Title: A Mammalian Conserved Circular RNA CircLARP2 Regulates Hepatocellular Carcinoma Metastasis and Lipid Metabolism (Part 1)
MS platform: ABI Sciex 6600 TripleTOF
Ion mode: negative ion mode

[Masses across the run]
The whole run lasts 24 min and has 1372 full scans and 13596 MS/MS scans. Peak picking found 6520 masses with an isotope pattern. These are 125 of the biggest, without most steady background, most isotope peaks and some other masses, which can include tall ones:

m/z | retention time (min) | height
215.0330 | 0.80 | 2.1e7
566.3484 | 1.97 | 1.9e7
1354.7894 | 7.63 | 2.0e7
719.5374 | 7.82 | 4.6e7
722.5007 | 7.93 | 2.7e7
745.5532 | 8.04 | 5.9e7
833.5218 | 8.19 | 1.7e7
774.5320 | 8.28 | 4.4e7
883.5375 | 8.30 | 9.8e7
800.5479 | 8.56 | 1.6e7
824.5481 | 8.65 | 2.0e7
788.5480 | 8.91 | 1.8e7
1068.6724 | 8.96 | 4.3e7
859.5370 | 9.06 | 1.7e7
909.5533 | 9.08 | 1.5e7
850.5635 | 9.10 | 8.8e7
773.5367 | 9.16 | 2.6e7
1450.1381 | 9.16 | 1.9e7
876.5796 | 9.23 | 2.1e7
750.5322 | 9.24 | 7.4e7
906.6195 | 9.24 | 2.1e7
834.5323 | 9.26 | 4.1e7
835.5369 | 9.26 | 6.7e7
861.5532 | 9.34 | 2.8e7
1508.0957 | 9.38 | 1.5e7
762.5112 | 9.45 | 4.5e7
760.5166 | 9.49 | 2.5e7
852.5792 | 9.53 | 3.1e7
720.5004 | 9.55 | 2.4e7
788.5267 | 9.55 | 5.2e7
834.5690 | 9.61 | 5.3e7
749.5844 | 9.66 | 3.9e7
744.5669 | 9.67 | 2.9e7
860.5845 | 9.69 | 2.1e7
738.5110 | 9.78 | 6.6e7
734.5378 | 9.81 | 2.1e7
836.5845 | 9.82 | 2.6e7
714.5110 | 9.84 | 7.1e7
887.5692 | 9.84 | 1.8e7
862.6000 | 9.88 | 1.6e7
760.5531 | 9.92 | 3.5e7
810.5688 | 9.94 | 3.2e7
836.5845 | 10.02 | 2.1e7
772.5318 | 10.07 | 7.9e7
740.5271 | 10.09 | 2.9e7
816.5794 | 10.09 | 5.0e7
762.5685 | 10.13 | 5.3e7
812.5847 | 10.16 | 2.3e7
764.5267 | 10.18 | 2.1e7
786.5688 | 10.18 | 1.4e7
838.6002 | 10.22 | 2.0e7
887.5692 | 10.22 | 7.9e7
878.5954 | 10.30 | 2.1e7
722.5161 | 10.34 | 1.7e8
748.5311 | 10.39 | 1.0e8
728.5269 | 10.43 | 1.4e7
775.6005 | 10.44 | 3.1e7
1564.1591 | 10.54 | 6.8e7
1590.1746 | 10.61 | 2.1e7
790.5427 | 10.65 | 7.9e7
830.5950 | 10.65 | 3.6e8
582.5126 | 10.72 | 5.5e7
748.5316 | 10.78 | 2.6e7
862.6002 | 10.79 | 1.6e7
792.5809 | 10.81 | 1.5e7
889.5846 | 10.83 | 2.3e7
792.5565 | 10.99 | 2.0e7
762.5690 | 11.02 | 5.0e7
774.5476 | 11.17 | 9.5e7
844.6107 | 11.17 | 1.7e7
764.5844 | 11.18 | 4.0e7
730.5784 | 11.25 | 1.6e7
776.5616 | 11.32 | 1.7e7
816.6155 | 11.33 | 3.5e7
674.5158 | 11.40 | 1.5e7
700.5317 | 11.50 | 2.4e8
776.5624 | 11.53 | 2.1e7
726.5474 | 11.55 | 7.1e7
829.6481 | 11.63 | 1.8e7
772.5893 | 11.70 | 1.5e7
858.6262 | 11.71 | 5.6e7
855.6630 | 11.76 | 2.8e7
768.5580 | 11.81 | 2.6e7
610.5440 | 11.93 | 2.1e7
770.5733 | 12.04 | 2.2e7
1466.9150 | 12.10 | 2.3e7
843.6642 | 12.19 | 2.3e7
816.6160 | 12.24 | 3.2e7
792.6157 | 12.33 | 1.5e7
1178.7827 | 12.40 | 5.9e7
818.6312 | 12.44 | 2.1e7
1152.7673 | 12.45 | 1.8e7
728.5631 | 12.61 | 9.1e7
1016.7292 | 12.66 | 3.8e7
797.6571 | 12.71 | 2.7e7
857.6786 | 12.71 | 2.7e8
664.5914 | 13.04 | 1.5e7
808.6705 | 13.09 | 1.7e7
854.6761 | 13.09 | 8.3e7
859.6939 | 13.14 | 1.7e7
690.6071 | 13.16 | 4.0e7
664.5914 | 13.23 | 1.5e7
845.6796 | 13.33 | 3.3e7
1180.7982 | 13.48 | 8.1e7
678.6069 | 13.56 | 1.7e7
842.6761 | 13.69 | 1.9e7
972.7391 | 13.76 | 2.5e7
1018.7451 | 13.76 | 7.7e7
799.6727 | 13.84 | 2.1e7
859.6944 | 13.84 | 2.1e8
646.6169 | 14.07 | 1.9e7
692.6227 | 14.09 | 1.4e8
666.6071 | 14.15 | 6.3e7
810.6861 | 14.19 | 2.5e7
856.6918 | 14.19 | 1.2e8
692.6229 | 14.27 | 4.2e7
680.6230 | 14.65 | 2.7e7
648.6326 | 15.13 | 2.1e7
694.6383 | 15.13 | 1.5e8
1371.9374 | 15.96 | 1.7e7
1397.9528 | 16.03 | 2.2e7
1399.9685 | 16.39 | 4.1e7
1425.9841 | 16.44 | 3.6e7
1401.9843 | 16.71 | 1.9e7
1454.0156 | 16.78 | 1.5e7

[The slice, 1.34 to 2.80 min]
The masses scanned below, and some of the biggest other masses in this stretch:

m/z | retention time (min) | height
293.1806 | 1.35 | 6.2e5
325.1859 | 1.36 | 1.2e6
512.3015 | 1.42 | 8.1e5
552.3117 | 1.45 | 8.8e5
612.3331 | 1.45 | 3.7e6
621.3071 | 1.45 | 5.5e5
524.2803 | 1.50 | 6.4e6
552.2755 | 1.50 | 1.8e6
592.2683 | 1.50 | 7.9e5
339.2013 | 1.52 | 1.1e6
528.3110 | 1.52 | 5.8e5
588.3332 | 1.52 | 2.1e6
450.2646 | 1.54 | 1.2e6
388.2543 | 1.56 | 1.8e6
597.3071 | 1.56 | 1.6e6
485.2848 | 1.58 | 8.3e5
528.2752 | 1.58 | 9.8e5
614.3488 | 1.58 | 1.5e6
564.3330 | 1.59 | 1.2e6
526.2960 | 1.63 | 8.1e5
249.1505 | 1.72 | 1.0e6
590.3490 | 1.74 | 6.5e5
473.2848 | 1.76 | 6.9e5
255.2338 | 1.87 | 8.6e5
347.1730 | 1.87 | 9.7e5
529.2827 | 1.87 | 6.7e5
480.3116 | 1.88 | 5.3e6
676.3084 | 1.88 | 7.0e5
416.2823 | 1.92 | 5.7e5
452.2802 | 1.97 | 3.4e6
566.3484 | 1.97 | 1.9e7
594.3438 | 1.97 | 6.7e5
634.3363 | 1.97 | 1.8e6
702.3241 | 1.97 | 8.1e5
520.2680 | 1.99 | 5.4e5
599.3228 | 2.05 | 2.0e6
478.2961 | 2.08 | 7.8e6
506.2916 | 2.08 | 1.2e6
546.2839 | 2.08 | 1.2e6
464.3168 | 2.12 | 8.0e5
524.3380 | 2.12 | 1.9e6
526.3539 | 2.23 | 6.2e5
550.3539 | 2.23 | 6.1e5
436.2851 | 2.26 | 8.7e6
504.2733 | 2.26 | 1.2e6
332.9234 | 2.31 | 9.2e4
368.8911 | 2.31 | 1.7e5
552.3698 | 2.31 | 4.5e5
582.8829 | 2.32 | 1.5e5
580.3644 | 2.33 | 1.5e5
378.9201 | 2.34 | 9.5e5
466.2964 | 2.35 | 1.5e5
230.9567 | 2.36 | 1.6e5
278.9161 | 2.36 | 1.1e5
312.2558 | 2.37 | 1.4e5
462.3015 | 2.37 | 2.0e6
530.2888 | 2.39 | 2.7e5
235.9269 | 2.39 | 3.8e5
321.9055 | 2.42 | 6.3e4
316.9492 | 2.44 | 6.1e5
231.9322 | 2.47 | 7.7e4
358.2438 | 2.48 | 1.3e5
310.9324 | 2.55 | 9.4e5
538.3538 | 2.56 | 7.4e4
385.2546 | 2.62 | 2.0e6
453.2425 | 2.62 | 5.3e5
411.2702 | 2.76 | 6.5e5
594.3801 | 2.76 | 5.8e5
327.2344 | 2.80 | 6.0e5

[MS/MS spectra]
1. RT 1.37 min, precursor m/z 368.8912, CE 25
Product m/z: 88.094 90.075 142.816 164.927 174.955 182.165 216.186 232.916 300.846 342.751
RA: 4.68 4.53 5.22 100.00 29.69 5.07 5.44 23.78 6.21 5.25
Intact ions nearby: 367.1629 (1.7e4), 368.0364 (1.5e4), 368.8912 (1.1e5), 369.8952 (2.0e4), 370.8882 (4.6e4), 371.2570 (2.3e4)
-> Reads as inorganic or metal-containing ion.

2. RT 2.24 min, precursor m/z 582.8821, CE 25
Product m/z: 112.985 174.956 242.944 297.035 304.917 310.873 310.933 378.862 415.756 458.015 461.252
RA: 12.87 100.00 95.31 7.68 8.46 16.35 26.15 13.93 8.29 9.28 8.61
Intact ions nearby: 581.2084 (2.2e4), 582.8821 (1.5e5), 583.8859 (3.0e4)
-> Reads as inorganic or metal-containing ion.

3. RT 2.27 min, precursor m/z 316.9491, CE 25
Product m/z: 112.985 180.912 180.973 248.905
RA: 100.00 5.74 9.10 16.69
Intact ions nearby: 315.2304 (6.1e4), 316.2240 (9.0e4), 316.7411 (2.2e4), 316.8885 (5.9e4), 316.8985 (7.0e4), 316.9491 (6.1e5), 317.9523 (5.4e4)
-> Reads as inorganic or metal-containing ion.

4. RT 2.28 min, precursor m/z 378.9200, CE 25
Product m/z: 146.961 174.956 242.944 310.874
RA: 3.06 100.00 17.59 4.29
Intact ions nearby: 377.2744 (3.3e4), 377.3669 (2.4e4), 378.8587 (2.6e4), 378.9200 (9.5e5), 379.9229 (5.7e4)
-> Reads as inorganic or metal-containing ion.

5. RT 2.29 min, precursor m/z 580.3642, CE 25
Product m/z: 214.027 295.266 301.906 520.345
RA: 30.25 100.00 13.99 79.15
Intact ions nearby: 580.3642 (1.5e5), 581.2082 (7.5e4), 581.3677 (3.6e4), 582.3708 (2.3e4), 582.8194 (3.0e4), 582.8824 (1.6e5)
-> The ion is C28H55NO9P-. Class: Glycerophospholipids.
Peaks: m/z 214.027 C8H9NO4P-; m/z 295.266 C19H35O2-

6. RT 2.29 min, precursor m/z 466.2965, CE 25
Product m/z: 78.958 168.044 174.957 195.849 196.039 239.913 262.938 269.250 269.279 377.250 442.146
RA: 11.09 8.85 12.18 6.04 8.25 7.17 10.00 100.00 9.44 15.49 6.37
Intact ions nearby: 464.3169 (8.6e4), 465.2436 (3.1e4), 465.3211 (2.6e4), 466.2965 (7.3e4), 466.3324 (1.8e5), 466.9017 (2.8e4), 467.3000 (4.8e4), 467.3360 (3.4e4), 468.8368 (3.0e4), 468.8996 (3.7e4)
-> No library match. No confident formula. The spectrum may be mixed.

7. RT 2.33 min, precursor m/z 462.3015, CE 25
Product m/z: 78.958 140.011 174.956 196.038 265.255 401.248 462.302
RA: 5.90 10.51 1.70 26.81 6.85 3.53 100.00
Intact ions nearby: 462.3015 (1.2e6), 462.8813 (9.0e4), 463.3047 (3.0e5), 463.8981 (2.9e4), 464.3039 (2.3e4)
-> The ion is C23H45NO6P-. Class: Glycerophospholipids.
Peaks: m/z 140.011 C2H7NO4P-; m/z 196.038 C5H11NO5P-; m/z 265.255 C18H33O-; m/z 401.248 C21H38O5P- (C2H7NO lost); m/z 462.302 C23H45NO6P- (precursor)

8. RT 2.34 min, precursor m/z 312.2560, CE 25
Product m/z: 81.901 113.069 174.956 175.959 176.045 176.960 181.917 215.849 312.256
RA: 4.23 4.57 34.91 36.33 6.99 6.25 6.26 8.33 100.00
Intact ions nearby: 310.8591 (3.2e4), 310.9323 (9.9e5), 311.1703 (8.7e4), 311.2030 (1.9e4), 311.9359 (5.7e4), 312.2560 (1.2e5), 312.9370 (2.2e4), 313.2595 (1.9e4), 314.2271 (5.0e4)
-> Ion formula probably C18H34NO3-.

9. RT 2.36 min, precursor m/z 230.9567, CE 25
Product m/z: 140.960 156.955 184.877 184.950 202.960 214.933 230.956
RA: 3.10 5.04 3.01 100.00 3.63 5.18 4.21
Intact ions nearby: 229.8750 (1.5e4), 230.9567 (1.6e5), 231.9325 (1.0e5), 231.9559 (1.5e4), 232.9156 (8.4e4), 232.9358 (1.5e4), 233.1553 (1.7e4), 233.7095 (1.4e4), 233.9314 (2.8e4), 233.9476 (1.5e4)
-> Reads as inorganic or metal-containing ion.

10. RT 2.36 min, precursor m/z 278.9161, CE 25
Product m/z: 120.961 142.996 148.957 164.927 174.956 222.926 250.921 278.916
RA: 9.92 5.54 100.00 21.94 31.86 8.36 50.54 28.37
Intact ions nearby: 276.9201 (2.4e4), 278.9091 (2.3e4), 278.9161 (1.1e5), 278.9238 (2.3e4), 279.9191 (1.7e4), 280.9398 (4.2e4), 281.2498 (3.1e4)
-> Reads as inorganic or metal-containing ion.

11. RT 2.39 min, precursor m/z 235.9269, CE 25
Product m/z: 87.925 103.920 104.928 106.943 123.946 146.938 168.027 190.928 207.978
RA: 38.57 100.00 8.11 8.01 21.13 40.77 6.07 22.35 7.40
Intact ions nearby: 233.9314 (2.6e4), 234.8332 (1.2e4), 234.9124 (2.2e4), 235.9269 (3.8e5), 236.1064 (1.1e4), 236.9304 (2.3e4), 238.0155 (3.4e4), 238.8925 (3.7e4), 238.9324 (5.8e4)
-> Reads as inorganic or metal-containing ion.

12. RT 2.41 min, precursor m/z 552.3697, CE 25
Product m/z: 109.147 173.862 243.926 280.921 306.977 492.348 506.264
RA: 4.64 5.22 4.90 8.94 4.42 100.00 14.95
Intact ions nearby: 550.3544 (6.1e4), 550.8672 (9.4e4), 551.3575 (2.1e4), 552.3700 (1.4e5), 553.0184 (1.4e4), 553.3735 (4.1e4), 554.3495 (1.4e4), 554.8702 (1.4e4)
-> The ion is C27H55NO8P-.
Peaks: m/z 492.348 C25H51NO6P- (C2H4O2 lost)

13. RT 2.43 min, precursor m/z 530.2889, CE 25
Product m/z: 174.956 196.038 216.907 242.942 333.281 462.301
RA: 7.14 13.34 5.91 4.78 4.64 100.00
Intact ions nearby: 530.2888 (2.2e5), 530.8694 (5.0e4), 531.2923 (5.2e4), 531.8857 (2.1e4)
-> Probably LPE O-18:2, C23H46NO6P, as [M-H+HCOONa]-. This ion alone may not settle the call.
Peaks: m/z 333.281 C22H37O2-; m/z 462.301 C23H45NO6P- (CHNaO2 lost)

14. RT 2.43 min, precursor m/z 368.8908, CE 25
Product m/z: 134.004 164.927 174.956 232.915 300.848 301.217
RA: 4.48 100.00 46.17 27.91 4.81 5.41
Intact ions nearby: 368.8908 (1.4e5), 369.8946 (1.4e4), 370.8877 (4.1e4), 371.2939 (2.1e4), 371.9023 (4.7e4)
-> Reads as inorganic or metal-containing ion.

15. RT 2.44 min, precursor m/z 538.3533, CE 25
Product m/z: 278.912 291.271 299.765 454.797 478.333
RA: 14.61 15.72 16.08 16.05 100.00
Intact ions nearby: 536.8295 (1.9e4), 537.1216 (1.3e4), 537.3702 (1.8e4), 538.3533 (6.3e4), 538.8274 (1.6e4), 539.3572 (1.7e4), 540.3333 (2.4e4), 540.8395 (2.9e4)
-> The ion is C26H53NO8P-.
Peaks: m/z 291.271 C20H35O-; m/z 478.333 C24H49NO6P- (C2H4O2 lost)

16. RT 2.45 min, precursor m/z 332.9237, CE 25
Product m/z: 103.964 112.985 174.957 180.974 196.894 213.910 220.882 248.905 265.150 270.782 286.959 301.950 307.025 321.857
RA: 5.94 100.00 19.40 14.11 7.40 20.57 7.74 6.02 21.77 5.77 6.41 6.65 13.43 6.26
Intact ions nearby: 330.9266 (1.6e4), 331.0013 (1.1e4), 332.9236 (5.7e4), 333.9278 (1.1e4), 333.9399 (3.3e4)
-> Reads as inorganic or metal-containing ion.

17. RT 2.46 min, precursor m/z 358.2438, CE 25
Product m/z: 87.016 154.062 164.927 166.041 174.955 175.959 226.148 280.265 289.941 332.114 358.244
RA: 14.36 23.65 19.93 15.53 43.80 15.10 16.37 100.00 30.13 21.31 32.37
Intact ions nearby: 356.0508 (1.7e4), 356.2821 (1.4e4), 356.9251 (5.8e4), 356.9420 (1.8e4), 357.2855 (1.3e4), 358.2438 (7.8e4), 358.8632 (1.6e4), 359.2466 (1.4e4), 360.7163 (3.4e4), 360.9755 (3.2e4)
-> Likely formula C19H37NO3S ([M-H]-, ion C19H36NO3S-).

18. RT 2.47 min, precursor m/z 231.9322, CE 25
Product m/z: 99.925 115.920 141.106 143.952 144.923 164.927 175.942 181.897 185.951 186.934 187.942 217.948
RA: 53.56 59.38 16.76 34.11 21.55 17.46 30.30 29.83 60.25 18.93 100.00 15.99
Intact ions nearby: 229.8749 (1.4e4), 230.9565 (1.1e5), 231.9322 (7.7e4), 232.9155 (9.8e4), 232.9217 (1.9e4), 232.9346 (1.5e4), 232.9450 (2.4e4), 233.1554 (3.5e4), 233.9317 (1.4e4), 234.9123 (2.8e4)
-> Reads as inorganic or metal-containing ion.

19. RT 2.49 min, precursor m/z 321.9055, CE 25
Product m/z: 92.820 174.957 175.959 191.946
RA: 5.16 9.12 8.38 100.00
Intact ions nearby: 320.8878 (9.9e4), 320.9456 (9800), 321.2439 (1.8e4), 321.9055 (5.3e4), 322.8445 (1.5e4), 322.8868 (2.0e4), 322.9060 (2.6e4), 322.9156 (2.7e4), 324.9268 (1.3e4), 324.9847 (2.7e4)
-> Reads as inorganic or metal-containing ion.

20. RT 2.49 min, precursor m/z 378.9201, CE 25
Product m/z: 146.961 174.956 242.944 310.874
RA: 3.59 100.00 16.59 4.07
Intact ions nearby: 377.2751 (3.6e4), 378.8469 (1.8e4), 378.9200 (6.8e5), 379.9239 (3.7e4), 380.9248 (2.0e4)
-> Reads as inorganic or metal-containing ion.

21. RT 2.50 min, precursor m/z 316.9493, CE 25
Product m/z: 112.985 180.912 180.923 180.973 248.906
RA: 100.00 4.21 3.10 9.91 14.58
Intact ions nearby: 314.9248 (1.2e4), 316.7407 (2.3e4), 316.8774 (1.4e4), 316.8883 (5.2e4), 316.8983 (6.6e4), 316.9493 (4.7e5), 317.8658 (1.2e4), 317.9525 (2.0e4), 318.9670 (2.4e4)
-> Reads as inorganic or metal-containing ion.

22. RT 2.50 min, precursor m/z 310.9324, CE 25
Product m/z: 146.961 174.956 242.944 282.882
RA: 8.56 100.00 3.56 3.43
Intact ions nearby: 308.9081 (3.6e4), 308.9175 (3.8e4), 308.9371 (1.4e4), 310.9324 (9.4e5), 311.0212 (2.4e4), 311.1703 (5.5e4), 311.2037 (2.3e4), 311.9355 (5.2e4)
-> Reads as inorganic or metal-containing ion.

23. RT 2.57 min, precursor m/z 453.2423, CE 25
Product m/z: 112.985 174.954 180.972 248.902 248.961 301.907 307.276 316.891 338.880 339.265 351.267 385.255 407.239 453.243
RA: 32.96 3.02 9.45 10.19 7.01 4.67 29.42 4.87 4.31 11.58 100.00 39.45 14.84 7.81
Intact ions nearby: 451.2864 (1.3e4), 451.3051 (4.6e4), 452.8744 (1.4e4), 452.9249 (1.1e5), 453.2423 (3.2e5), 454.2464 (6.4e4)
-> The ion is C21H38N2NaO5S-. Class: Carboxylic acids and derivatives. This ion alone may not settle the call.
Peaks: m/z 307.276 C19H35N2O-; m/z 339.265 C17H36N2NaO3-; m/z 351.267 C20H35N2O3-; m/z 385.255 C20H37N2O3S- (CHNaO2 lost); m/z 453.243 C21H38N2NaO5S- (precursor)

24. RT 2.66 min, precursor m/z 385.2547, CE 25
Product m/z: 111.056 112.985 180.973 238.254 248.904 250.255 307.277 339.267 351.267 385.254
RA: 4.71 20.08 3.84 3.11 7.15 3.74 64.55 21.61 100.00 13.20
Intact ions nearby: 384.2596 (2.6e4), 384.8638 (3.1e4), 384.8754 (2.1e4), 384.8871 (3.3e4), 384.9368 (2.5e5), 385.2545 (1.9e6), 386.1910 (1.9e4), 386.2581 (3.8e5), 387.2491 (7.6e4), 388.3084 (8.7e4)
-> The ion is C20H37N2O3S-. Class: Carboxylic acids and derivatives.
Peaks: m/z 307.277 C19H35N2O- (CH2O2S lost); m/z 339.267 C19H35N2O3- (CH2S lost); m/z 351.267 C20H35N2O3- (H2S lost); m/z 385.254 C20H37N2O3S- (precursor)

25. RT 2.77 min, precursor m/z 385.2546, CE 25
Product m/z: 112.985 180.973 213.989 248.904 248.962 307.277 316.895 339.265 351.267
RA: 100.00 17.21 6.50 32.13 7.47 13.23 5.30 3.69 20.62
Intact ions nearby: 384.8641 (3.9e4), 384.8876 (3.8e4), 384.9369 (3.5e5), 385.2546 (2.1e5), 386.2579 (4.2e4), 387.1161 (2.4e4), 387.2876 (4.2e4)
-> Ion formula probably C20H37N2O3S-. This spectrum alone may not be enough to confirm it. Much of the strong signal is not assigned to this ion. The spectrum may be mixed.

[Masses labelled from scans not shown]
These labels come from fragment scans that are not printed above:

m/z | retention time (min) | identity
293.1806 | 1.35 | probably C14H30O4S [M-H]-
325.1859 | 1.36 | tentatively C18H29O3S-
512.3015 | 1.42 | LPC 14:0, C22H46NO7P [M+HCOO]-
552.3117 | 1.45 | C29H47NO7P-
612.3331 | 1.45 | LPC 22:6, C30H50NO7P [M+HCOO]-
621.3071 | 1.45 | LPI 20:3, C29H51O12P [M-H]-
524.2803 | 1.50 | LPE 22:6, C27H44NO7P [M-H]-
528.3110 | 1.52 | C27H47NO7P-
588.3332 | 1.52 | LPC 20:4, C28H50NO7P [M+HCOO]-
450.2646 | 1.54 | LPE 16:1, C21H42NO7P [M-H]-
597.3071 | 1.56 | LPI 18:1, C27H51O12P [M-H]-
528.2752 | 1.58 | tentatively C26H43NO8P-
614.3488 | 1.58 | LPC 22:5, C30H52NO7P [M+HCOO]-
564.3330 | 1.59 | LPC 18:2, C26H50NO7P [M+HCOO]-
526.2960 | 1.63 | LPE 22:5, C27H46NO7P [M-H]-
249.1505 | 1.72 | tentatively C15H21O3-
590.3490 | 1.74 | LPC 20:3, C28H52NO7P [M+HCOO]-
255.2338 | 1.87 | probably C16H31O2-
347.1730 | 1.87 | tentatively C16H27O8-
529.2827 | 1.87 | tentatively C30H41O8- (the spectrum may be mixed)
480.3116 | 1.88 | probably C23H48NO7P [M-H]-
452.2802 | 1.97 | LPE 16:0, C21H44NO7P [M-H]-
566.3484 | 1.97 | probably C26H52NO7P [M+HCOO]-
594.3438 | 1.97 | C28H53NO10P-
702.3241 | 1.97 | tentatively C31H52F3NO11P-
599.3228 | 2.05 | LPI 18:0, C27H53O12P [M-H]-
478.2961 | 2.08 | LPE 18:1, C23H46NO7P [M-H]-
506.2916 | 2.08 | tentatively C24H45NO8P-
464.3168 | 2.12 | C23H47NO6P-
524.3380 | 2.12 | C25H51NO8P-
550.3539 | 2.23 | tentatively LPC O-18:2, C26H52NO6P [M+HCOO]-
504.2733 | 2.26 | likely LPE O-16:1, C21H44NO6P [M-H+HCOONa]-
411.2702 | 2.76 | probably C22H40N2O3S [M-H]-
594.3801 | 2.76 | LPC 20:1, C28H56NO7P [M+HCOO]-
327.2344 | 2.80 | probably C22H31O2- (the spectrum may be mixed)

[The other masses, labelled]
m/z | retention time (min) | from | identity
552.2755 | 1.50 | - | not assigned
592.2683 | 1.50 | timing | probably [M-H+HCOONa]- of the molecule that gives 524.2803 (LPE 22:6)
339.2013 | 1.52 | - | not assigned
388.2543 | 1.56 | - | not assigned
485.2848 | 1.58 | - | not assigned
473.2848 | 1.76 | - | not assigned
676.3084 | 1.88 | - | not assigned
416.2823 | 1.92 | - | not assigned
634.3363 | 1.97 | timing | probably [M+HCOO+HCOONa]- of the molecule that gives 566.3484 (C26H52NO7P)
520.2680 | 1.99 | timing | probably [M-H+HCOONa]- of the molecule that gives 452.2802 (LPE 16:0)
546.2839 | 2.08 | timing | probably [M-H+HCOONa]- of the molecule that gives 478.2961 (LPE 18:1)
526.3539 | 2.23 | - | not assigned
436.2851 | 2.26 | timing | probably [M-H]- of the molecule that gives 504.2733 (likely LPE O-16:1)
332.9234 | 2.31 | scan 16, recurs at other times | probably an inorganic or metal-containing ion (perhaps background, or a peak's tail)
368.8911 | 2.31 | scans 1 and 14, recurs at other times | probably an inorganic or metal-containing ion (perhaps background, or a peak's tail)
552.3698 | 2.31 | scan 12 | C27H55NO8P-
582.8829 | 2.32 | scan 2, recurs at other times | probably an inorganic or metal-containing ion (perhaps background, or a peak's tail)
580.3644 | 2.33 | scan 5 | C28H55NO9P-
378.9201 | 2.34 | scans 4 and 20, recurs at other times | probably an inorganic or metal-containing ion (perhaps background, or a peak's tail)
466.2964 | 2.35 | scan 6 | not assigned
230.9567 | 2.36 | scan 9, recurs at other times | probably an inorganic or metal-containing ion (perhaps background, or a peak's tail)
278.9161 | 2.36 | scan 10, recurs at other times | probably an inorganic or metal-containing ion (perhaps background, or a peak's tail)
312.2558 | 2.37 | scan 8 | tentatively C18H34NO3-
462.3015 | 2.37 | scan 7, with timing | probably [M-H]- of the molecule that gives 530.2888 (likely LPE O-18:2)
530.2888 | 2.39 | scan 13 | likely LPE O-18:2, C23H46NO6P [M-H+HCOONa]-
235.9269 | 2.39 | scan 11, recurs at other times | probably an inorganic or metal-containing ion (perhaps background, or a peak's tail)
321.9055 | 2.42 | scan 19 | probably an inorganic or metal-containing ion
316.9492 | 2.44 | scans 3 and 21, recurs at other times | probably an inorganic or metal-containing ion (perhaps background, or a peak's tail)
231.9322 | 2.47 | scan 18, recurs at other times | probably an inorganic or metal-containing ion (perhaps background, or a peak's tail)
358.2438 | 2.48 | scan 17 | probably C19H37NO3S [M-H]-
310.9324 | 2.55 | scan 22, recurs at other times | probably an inorganic or metal-containing ion (perhaps background, or a peak's tail)
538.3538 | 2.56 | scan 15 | C26H53NO8P-
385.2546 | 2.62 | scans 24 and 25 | C20H37N2O3S-
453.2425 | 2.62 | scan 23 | probably C21H38N2NaO5S-

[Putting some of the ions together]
- At 1.50 min, 2 masses probably come from one molecule, LPE 22:6 (C27H44NO7P): 524.2803 [M-H]- and 592.2683 [M-H+HCOONa]-.
- At 1.97 min, 2 masses probably come from one molecule, LPE 16:0 (C21H44NO7P): 452.2802 [M-H]- and 520.2680 [M-H+HCOONa]-.
- At 1.97 min, 2 masses probably come from one molecule, C26H52NO7P: 566.3484 [M+HCOO]- and 634.3363 [M+HCOO+HCOONa]-.
- At 2.08 min, 2 masses probably come from one molecule, LPE 18:1 (C23H46NO7P): 478.2961 [M-H]- and 546.2839 [M-H+HCOONa]-.
- At 2.26 min, 2 masses probably come from one molecule, likely LPE O-16:1 (C21H44NO6P): 504.2733 [M-H+HCOONa]- and 436.2851 [M-H]-.
- At 2.39 min, 2 masses probably come from one molecule, likely LPE O-18:2 (C23H46NO6P): 530.2888 [M-H+HCOONa]- and 462.3015 [M-H]-.